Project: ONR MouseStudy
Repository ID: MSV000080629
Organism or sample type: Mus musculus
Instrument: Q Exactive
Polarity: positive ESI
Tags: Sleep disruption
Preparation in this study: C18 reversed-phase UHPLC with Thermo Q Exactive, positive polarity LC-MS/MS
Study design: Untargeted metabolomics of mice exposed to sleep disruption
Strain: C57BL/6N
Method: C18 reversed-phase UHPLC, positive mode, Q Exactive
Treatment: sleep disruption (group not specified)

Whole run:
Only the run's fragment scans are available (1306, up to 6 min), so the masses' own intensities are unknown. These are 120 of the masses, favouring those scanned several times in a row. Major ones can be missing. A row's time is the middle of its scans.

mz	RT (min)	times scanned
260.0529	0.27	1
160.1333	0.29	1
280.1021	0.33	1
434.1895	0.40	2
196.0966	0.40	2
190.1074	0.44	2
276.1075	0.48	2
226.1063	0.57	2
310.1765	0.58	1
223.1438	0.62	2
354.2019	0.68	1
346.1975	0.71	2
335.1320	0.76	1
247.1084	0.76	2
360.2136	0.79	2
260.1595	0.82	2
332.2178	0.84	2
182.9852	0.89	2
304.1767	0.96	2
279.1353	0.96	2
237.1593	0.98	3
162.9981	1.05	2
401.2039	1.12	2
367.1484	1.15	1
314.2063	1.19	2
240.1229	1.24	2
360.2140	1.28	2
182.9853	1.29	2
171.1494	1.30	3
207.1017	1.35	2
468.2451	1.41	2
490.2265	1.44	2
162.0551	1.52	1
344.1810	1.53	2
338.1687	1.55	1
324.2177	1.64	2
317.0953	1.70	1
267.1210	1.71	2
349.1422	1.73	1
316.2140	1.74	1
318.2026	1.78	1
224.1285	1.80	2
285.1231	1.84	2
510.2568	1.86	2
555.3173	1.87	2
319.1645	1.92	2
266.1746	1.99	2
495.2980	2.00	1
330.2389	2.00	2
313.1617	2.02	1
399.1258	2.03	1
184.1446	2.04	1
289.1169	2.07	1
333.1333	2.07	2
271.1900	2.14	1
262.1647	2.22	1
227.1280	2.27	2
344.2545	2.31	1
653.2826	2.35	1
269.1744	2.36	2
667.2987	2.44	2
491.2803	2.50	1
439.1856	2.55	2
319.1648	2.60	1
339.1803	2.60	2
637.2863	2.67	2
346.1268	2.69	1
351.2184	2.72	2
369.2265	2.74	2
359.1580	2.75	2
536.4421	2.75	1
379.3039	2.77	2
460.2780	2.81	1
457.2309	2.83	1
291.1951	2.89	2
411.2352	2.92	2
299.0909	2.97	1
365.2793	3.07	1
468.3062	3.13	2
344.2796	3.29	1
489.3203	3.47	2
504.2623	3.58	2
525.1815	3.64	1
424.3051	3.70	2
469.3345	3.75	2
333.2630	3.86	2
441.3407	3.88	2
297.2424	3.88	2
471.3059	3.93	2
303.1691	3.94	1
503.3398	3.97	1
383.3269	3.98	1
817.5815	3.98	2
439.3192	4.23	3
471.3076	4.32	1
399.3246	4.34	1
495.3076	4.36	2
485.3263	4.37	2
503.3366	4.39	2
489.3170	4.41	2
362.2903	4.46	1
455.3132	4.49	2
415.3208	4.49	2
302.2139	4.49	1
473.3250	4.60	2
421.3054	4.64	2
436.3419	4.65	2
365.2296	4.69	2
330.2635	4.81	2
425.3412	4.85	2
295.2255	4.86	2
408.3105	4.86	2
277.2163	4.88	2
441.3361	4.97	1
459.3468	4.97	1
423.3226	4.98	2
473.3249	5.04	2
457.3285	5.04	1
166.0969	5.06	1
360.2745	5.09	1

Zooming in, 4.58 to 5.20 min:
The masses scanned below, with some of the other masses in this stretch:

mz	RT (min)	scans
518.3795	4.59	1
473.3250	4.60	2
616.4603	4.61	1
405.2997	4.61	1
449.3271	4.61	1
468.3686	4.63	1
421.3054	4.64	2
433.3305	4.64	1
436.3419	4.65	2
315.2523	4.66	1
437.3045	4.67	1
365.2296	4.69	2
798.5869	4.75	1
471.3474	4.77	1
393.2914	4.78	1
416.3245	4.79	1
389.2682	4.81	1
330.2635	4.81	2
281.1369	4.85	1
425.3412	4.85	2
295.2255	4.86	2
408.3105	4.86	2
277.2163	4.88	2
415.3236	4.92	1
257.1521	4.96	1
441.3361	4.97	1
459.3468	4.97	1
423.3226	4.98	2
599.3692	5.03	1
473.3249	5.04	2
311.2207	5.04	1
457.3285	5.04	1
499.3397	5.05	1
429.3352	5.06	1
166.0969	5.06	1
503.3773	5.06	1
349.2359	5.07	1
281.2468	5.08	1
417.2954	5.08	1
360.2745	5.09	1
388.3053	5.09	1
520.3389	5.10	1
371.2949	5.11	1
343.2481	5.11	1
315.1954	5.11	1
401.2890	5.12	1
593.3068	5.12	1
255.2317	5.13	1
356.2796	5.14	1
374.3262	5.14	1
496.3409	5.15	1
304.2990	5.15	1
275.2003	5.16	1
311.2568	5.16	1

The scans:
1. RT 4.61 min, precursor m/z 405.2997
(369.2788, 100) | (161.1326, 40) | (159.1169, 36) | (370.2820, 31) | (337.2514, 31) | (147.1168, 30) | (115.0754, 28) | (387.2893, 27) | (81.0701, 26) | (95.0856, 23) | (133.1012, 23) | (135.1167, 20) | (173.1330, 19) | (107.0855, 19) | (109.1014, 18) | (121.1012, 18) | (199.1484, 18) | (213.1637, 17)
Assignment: Composition C25H41O4+; not identified further.
Assigned peaks:
  387.2893 = C25H39O3+
  369.2788 = C25H37O2+
  337.2514 = C24H33O+
  213.1637 = C16H21+
  199.1484 = C15H19+
  173.1330 = C13H17+
  161.1326 = C12H17+
  159.1169 = C12H15+
  147.1168 = C11H15+
  135.1167 = C10H15+
  133.1012 = C10H13+
  115.0754 = C6H11O2+
  109.1014 = C8H13+
  107.0855 = C8H11+
  95.0856 = C7H11+
  81.0701 = C6H9+

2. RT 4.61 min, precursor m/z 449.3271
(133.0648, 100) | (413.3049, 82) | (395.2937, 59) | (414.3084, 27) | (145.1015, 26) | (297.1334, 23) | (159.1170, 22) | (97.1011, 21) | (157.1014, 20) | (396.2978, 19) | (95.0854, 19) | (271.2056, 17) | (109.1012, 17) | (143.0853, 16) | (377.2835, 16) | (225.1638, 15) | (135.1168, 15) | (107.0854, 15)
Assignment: Ion formula probably C27H45O5+.
Assigned peaks:
  413.3049 = C27H41O3+
  395.2937 = C27H39O2+
  377.2835 = C27H37O+
  271.2056 = C19H27O+
  225.1638 = C17H21+
  159.1170 = C12H15+
  157.1014 = C12H13+
  145.1015 = C11H13+
  143.0853 = C11H11+
  135.1168 = C10H15+
  133.0648 = C9H9O+
  109.1012 = C8H13+
  107.0854 = C8H11+
  97.1011 = C7H13+
  95.0854 = C7H11+

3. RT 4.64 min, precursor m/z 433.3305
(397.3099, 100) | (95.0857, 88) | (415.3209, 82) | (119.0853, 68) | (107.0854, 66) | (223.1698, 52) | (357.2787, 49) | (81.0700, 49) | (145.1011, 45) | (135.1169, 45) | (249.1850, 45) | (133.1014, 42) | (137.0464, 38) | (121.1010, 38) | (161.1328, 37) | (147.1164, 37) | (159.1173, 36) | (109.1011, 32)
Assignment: Composition C27H45O4+; not identified further.
Assigned peaks:
  415.3209 = C27H43O3+
  397.3099 = C27H41O2+
  357.2787 = C24H37O2+
  249.1850 = C16H25O2+
  223.1698 = C14H23O2+
  161.1328 = C12H17+
  159.1173 = C12H15+
  147.1164 = C11H15+
  145.1011 = C11H13+
  135.1169 = C10H15+
  133.1014 = C10H13+
  119.0853 = C9H11+
  109.1011 = C8H13+
  107.0854 = C8H11+
  95.0857 = C7H11+
  81.0700 = C6H9+
Ranked candidates for C27H46O5 [M+H-H2O]+:
  1beta,3alpha,7alpha-trihydroxy-5beta-cholestan-26-oic acid, CC(CCCC(C)C1CCC2C3C(O)CC4CC(O)CC(O)C4(C)C3CCC12C)C(=O)O: 10%
  not listed: 90%

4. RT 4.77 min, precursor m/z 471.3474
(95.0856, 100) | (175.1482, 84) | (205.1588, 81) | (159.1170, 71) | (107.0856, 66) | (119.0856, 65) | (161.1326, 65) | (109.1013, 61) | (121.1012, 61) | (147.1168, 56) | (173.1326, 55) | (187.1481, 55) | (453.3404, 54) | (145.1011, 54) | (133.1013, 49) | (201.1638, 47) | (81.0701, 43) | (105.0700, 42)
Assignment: Ion C30H47O4+, likely [M+H]+ of C30H46O4; structure open. Likely class: Prenol lipids.
Assigned peaks:
  205.1588 = C14H21O+
  201.1638 = C15H21+
  187.1481 = C14H19+
  175.1482 = C13H19+
  173.1326 = C13H17+
  161.1326 = C12H17+
  159.1170 = C12H15+
  147.1168 = C11H15+
  145.1011 = C11H13+
  133.1013 = C10H13+
  119.0856 = C9H11+
  109.1013 = C8H13+
  107.0856 = C8H11+
  105.0700 = C8H9+
  95.0856 = C7H11+
  81.0701 = C6H9+
Ranked candidates for C30H46O4 [M+H]+:
  C=C(C)C1CCC2(C(=O)O)CCC3(C)C(CCC4C5(C)CCC(=O)C(C)(C)C5C(O)CC43C)C12: 10%
  Gypsogenin, CC1(C)CCC2(C(=O)O)CCC3(C)C(=CCC4C5(C)CCC(O)C(C)(C=O)C5CCC43C)C2C1: 7%
  not listed: 83%

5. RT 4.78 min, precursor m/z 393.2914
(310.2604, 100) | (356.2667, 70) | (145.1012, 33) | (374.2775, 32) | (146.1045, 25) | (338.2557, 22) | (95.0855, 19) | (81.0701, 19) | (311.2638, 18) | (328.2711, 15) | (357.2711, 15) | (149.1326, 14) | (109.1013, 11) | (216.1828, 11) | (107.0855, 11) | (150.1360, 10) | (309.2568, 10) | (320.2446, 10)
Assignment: By mass alone: 149.1326 C11H17+, 145.1012 C11H13+, 109.1013 C8H13+, 107.0855 C8H11+, 95.0855 C7H11+, 81.0701 C6H9+.

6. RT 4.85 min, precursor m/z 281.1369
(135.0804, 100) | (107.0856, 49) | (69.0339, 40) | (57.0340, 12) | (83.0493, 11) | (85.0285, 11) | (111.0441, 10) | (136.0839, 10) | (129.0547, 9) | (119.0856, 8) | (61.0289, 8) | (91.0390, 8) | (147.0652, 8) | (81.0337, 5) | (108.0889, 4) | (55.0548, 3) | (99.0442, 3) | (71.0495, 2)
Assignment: Composition C15H21O5+; not identified further.
Assigned peaks:
  147.0652 = C6H11O4+
  135.0804 = C9H11O+
  129.0547 = C6H9O3+
  119.0856 = C9H11+
  111.0441 = C6H7O2+
  107.0856 = C8H11+
  91.0390 = C3H7O3+
  85.0285 = C4H5O2+
  83.0493 = C5H7O+
  81.0337 = C5H5O+
  69.0339 = C4H5O+
  61.0289 = C2H5O2+
  57.0340 = C3H5O+
Ranked candidates for C15H22O6 [M+H-H2O]+:
  Cc1ccc(C2OC(CO)C(O)C(C(O)CO)O2)cc1C: 27%
  Cc1ccc(C2OCC(O)C(C(O)C(O)CO)O2)cc1C: 9%
  Cc1ccc(C2OCC(O)C(C(O)C(O)CO)O2)c(C)c1: 7%
  not listed: 57%

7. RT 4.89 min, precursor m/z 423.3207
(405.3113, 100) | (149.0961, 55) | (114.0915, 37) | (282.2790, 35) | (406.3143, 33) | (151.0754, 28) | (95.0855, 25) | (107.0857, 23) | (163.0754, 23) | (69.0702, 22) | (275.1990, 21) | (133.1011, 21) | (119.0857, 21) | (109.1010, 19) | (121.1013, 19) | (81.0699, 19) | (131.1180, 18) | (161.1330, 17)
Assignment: Composition C24H43N2O4+; not identified further.
Assigned peaks:
  405.3113 = C24H41N2O3+
  282.2790 = C18H36NO+
  275.1990 = C18H27O2+
  163.0754 = C10H11O2+
  161.1330 = C12H17+
  151.0754 = C9H11O2+
  149.0961 = C10H13O+
  133.1011 = C10H13+
  131.1180 = C6H15N2O+
  119.0857 = C9H11+
  114.0915 = C6H12NO+
  109.1010 = C8H13+
  107.0857 = C8H11+
  95.0855 = C7H11+
  81.0699 = C6H9+
  69.0702 = C5H9+

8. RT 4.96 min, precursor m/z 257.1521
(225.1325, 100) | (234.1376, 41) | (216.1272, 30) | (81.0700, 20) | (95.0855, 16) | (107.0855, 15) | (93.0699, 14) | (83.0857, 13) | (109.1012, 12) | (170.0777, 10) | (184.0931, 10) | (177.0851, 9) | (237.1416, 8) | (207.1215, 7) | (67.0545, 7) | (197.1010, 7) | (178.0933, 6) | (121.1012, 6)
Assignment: Ion formula probably C15H22NaO2+. Another ion of the same compound would help confirm this. Much of the strong signal is not assigned to this ion.

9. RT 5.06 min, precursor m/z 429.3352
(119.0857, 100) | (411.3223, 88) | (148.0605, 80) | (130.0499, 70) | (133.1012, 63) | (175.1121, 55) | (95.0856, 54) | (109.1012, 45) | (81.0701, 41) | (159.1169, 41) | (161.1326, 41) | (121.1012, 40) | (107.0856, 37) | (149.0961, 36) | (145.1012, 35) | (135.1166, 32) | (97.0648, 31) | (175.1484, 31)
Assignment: Composition C28H45O3+; not identified further.
Assigned peaks:
  175.1484 = C13H19+
  175.1121 = C12H15O+
  161.1326 = C12H17+
  159.1169 = C12H15+
  149.0961 = C10H13O+
  145.1012 = C11H13+
  135.1166 = C10H15+
  133.1012 = C10H13+
  119.0857 = C9H11+
  109.1012 = C8H13+
  107.0856 = C8H11+
  97.0648 = C6H9O+
  95.0856 = C7H11+
  81.0701 = C6H9+
Ranked candidates for C28H44O3 [M+H]+:
  Ergosterol peroxide, CC(C)C(C)C=CC(C)C1CCC2C1(C)CCC1C23C=CC2(CC(O)CCC12C)OO3: 18%
  C=C(CCC(C)C1CCC2C3C(=O)C=C4CC(O)CCC4(C)C3CCC12C)C(C)(C)O: 8%
  not listed: 74%

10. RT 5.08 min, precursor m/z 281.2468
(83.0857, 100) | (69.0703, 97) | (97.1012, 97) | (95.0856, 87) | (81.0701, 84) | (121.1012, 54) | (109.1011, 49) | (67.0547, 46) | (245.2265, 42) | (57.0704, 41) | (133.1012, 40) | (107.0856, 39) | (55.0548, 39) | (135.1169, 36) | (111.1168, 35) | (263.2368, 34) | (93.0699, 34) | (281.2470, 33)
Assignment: Composition C18H33O2+; not identified further.
Assigned peaks:
  281.2470 = C18H33O2+ precursor
  263.2368 = C18H31O+
  245.2265 = C18H29+
  135.1169 = C10H15+
  133.1012 = C10H13+
  111.1168 = C8H15+
  109.1011 = C8H13+
  107.0856 = C8H11+
  97.1012 = C7H13+
  95.0856 = C7H11+
  93.0699 = C7H9+
  83.0857 = C6H11+
  81.0701 = C6H9+
  69.0703 = C5H9+
  67.0547 = C5H7+
  57.0704 = C4H9+
  55.0548 = C4H7+

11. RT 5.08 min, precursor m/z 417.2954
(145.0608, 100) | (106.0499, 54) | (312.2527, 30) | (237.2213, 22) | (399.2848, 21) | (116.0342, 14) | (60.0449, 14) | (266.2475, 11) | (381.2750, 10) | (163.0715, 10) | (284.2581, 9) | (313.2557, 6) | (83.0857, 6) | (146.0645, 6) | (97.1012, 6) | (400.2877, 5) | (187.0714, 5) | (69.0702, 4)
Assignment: Ion C21H41N2O6+, likely [M+H]+ of C21H40N2O6; structure open.
Assigned peaks:
  399.2848 = C21H39N2O5+
  381.2750 = C21H37N2O4+
  312.2527 = C18H34NO3+
  284.2581 = C17H34NO2+
  266.2475 = C17H32NO+
  237.2213 = C16H29O+
  187.0714 = C7H11N2O4+
  163.0715 = C5H11N2O4+
  145.0608 = C5H9N2O3+
  116.0342 = C4H6NO3+
  106.0499 = C3H8NO3+
  97.1012 = C7H13+
  83.0857 = C6H11+
  69.0702 = C5H9+
  60.0449 = C2H6NO+
Ranked candidates for C21H40N2O6 [M+H]+:
  CCCCCCCCCCCCCC(O)CC(=O)NCC(=O)NC(CO)C(=O)O (in silico): 15%
  CC(C)CCCCCCCCCCC(O)CC(=O)NCC(=O)NC(CO)C(=O)O (in silico): 6%
  not listed: 79%

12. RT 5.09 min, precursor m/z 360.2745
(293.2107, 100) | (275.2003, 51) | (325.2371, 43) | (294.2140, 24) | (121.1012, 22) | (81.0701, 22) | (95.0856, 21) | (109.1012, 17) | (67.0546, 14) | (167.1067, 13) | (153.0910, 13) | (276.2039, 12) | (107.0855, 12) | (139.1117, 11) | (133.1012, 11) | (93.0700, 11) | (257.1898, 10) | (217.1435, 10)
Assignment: Ion C19H38NO5+, likely [M+NH4]+ of C19H34O5; structure open.
Assigned peaks:
  325.2371 = C19H33O4+
  293.2107 = C18H29O3+
  275.2003 = C18H27O2+
  257.1898 = C18H25O+
  217.1435 = C11H21O4+
  167.1067 = C10H15O2+
  153.0910 = C9H13O2+
  139.1117 = C9H15O+
  133.1012 = C10H13+
  109.1012 = C8H13+
  107.0855 = C8H11+
  95.0856 = C7H11+
  93.0700 = C7H9+
  81.0701 = C6H9+
  67.0546 = C5H7+

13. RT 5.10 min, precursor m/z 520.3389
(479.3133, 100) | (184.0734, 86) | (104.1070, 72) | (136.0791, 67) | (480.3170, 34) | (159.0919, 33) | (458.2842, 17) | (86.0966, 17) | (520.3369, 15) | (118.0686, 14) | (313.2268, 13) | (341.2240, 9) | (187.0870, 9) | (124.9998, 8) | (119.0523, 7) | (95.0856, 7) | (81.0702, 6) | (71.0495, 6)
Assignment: Level 3: LPC 18:2 | C26H50NO7P | [M+H]+.
Assigned peaks:
  520.3369 = C26H51NO7P+ precursor
  479.3133 = C24H48O7P+
  341.2240 = C19H34O3P+
  184.0734 = C5H15NO4P+
  124.9998 = C2H6O4P+
  104.1070 = C5H14NO+
  95.0856 = C7H11+
  86.0966 = C5H12N+
  81.0702 = C6H9+
  71.0495 = C4H7O+

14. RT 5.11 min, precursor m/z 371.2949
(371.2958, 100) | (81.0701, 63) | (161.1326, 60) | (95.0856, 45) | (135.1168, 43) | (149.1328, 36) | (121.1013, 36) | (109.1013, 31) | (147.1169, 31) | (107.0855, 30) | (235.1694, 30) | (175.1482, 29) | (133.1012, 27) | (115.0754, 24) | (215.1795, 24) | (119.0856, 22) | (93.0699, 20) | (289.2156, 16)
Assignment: Composition C25H39O2+; not identified further.
Assigned peaks:
  371.2958 = C25H39O2+ precursor
  289.2156 = C19H29O2+
  235.1694 = C15H23O2+
  215.1795 = C16H23+
  175.1482 = C13H19+
  161.1326 = C12H17+
  149.1328 = C11H17+
  147.1169 = C11H15+
  135.1168 = C10H15+
  133.1012 = C10H13+
  119.0856 = C9H11+
  115.0754 = C6H11O2+
  109.1013 = C8H13+
  107.0855 = C8H11+
  95.0856 = C7H11+
  93.0699 = C7H9+
  81.0701 = C6H9+

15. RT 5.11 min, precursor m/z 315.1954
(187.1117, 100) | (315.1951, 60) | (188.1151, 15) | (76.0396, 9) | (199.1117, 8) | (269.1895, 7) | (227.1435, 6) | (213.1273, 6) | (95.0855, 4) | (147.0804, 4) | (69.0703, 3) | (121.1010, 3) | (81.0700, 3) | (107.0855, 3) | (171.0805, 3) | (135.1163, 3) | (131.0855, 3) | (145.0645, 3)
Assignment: [M+H]+ of 1,4a-dimethyl-9-oxo-7-propan-2-yl-3,4,10,10a-tetrahydro-2H-phenanthrene-1-carboxylic acid (C20H26O3); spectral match. CC(C)c1ccc2c(c1)C(=O)CC1C(C)(C(=O)O)CCCC21C.
Assigned peaks:
  315.1951 = C20H27O3+ precursor
  269.1895 = C19H25O+
  227.1435 = C16H19O+
  213.1273 = C15H17O+
  199.1117 = C14H15O+
  187.1117 = C13H15O+
  171.0805 = C12H11O+
  147.0804 = C10H11O+
  145.0645 = C10H9O+
  131.0855 = C10H11+
  107.0855 = C8H11+

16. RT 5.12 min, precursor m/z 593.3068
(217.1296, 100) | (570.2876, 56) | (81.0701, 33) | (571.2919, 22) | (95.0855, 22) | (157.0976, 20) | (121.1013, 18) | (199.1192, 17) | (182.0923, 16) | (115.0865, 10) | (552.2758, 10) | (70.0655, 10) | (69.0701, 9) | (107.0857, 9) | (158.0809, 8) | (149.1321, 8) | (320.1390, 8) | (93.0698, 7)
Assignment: By mass alone: 149.1321 C11H17+, 115.0865 C5H11N2O+, 107.0857 C8H11+, 95.0855 C7H11+, 93.0698 C7H9+, 81.0701 C6H9+, 70.0655 C4H8N+, 69.0701 C5H9+.

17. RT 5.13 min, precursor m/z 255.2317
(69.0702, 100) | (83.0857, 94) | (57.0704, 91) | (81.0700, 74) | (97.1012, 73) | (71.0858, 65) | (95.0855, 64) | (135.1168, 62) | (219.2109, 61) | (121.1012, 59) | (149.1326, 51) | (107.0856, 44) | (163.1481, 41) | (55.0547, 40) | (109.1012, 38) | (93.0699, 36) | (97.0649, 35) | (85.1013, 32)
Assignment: Composition C16H31O2+; not identified further.
Assigned peaks:
  219.2109 = C16H27+
  135.1168 = C10H15+
  109.1012 = C8H13+
  107.0856 = C8H11+
  97.1012 = C7H13+
  97.0649 = C6H9O+
  95.0855 = C7H11+
  93.0699 = C7H9+
  85.1013 = C6H13+
  83.0857 = C6H11+
  81.0700 = C6H9+
  71.0858 = C5H11+
  69.0702 = C5H9+
  57.0704 = C4H9+
  55.0547 = C4H7+

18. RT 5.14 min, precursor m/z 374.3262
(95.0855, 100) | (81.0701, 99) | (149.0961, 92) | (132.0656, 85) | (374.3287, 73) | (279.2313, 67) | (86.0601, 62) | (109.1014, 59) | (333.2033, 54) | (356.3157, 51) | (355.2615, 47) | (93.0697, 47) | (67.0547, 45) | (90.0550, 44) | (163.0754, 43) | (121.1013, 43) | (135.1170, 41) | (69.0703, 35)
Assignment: Ion formula probably C21H44NO4+.
Assigned peaks:
  374.3287 = C21H44NO4+ precursor
  356.3157 = C21H42NO3+
  279.2313 = C18H31O2+
  149.0961 = C10H13O+
  135.1170 = C10H15+
  132.0656 = C5H10NO3+
  109.1014 = C8H13+
  95.0855 = C7H11+
  93.0697 = C7H9+
  90.0550 = C3H8NO2+
  86.0601 = C4H8NO+
  81.0701 = C6H9+
  69.0703 = C5H9+
  67.0547 = C5H7+

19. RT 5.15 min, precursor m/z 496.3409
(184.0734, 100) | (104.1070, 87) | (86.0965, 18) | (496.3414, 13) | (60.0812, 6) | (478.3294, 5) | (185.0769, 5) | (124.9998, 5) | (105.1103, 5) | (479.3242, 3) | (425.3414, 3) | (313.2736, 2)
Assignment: Fragments are those of a lysophosphatidylcholine. Mass fits LPC 16:0, C24H50NO7P, as [M+H]+.
Assigned peaks:
  496.3414 = C24H51NO7P+ precursor
  478.3294 = C24H49NO6P+
  184.0734 = C5H15NO4P+
  124.9998 = C2H6O4P+
  104.1070 = C5H14NO+
  86.0965 = C5H12N+
  60.0812 = C3H10N+

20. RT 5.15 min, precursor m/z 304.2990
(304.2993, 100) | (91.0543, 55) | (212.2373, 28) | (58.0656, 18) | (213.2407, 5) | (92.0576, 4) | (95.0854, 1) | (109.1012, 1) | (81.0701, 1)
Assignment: [M]+ of C21H38N: Benzododecinium, CCCCCCCCCCCC[N+](C)(C)Cc1ccccc1, or an isomer much like it.
Assigned peaks:
  304.2993 = C21H38N+ precursor
  212.2373 = C14H30N+
  91.0543 = C7H7+
  58.0656 = C3H8N+

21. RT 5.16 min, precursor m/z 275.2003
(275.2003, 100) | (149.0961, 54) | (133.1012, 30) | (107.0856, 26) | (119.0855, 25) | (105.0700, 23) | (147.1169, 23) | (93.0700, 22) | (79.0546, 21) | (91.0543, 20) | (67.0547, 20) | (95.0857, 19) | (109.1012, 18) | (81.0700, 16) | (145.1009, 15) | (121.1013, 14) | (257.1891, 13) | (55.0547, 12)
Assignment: Composition C18H27O2+; not identified further. Likely class: Fatty Acyls.
Assigned peaks:
  275.2003 = C18H27O2+ precursor
  257.1891 = C18H25O+
  149.0961 = C10H13O+
  147.1169 = C11H15+
  145.1009 = C11H13+
  133.1012 = C10H13+
  119.0855 = C9H11+
  109.1012 = C8H13+
  107.0856 = C8H11+
  105.0700 = C8H9+
  95.0857 = C7H11+
  93.0700 = C7H9+
  91.0543 = C7H7+
  81.0700 = C6H9+
  79.0546 = C6H7+
  67.0547 = C5H7+
  55.0547 = C4H7+

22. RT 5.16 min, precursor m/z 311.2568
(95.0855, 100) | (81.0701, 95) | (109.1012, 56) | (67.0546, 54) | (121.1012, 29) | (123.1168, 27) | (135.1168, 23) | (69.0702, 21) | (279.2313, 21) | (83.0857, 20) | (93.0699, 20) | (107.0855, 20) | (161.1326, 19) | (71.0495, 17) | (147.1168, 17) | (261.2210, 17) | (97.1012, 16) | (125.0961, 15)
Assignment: Composition C19H35O3+; not identified further.
Assigned peaks:
  279.2313 = C18H31O2+
  261.2210 = C18H29O+
  161.1326 = C12H17+
  147.1168 = C11H15+
  135.1168 = C10H15+
  125.0961 = C8H13O+
  123.1168 = C9H15+
  109.1012 = C8H13+
  107.0855 = C8H11+
  97.1012 = C7H13+
  95.0855 = C7H11+
  93.0699 = C7H9+
  83.0857 = C6H11+
  81.0701 = C6H9+
  71.0495 = C4H7O+
  69.0702 = C5H9+
  67.0546 = C5H7+

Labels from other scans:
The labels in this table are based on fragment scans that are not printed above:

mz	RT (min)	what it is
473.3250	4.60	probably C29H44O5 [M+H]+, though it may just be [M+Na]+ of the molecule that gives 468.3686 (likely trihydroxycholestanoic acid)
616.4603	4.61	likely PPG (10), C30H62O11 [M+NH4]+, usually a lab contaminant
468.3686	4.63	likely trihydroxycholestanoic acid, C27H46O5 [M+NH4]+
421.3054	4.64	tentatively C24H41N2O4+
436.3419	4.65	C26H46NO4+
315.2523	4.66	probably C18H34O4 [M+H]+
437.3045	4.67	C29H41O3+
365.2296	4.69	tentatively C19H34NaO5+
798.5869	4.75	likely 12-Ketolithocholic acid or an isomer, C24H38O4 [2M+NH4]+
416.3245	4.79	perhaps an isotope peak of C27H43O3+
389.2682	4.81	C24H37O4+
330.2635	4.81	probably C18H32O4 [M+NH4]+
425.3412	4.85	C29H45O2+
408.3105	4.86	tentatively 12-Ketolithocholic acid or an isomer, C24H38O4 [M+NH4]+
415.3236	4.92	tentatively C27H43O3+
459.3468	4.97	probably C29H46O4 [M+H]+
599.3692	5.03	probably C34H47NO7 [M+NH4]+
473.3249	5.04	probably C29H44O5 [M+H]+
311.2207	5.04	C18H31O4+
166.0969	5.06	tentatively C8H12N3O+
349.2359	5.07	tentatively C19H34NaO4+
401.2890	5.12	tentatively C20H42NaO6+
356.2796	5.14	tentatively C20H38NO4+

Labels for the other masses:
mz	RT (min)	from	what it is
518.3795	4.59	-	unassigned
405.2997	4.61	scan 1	C25H41O4+
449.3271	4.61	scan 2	tentatively C27H45O5+
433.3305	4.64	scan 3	C27H45O4+
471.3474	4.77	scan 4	probably C30H46O4 [M+H]+
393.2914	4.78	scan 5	unassigned
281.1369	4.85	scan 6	C15H21O5+
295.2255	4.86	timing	probably [M+H-H2O]+ of the molecule that gives 330.2635 (C18H32O4)
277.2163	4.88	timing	probably [M+H-2H2O]+ of the molecule that gives 330.2635 (C18H32O4)
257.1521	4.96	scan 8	tentatively C15H22NaO2+ (the spectrum may be mixed)
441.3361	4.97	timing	probably [M+H-H2O]+ of the molecule that gives 459.3468 (C29H46O4)
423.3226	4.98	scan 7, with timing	C24H43N2O4+, though it may just be [M+H-2H2O]+ of the molecule that gives 459.3468 (C29H46O4)
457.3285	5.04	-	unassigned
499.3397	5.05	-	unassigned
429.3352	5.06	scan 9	C28H45O3+
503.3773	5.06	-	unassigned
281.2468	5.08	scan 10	C18H33O2+
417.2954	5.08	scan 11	probably C21H40N2O6 [M+H]+
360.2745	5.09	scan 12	probably C19H34O5 [M+NH4]+
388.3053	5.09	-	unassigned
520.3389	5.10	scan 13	LPC 18:2, C26H50NO7P [M+H]+
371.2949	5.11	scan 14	C25H39O2+
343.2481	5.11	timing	probably [M+H]+ of the molecule that gives 360.2745 (C19H34O5)
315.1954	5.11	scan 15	putatively 1,4a-dimethyl-9-oxo-7-propan-2-yl-3,4,10,10a-tetrahydro-2H-phenanthrene-1-carboxylic acid, C20H26O3 [M+H]+
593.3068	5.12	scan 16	unassigned
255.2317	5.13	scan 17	C16H31O2+
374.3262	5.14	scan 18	tentatively C21H44NO4+
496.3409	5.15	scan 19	LPC 16:0, C24H50NO7P [M+H]+
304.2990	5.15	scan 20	Benzododecinium or an isomer, C21H38N [M]+, usually a lab contaminant
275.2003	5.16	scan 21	C18H27O2+
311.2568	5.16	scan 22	C19H35O3+

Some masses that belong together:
- At 4.81 min, 3 masses probably come from one molecule, C18H32O4: 330.2635 [M+NH4]+, 295.2255 [M+H-H2O]+ and 277.2163 [M+H-2H2O]+.
- At 4.97 min, 2 masses probably come from one molecule, C29H46O4: 459.3468 [M+H]+ and 441.3361 [M+H-H2O]+.
- At 5.09 min, 2 masses probably come from one molecule, C19H34O5: 360.2745 [M+NH4]+ and 343.2481 [M+H]+.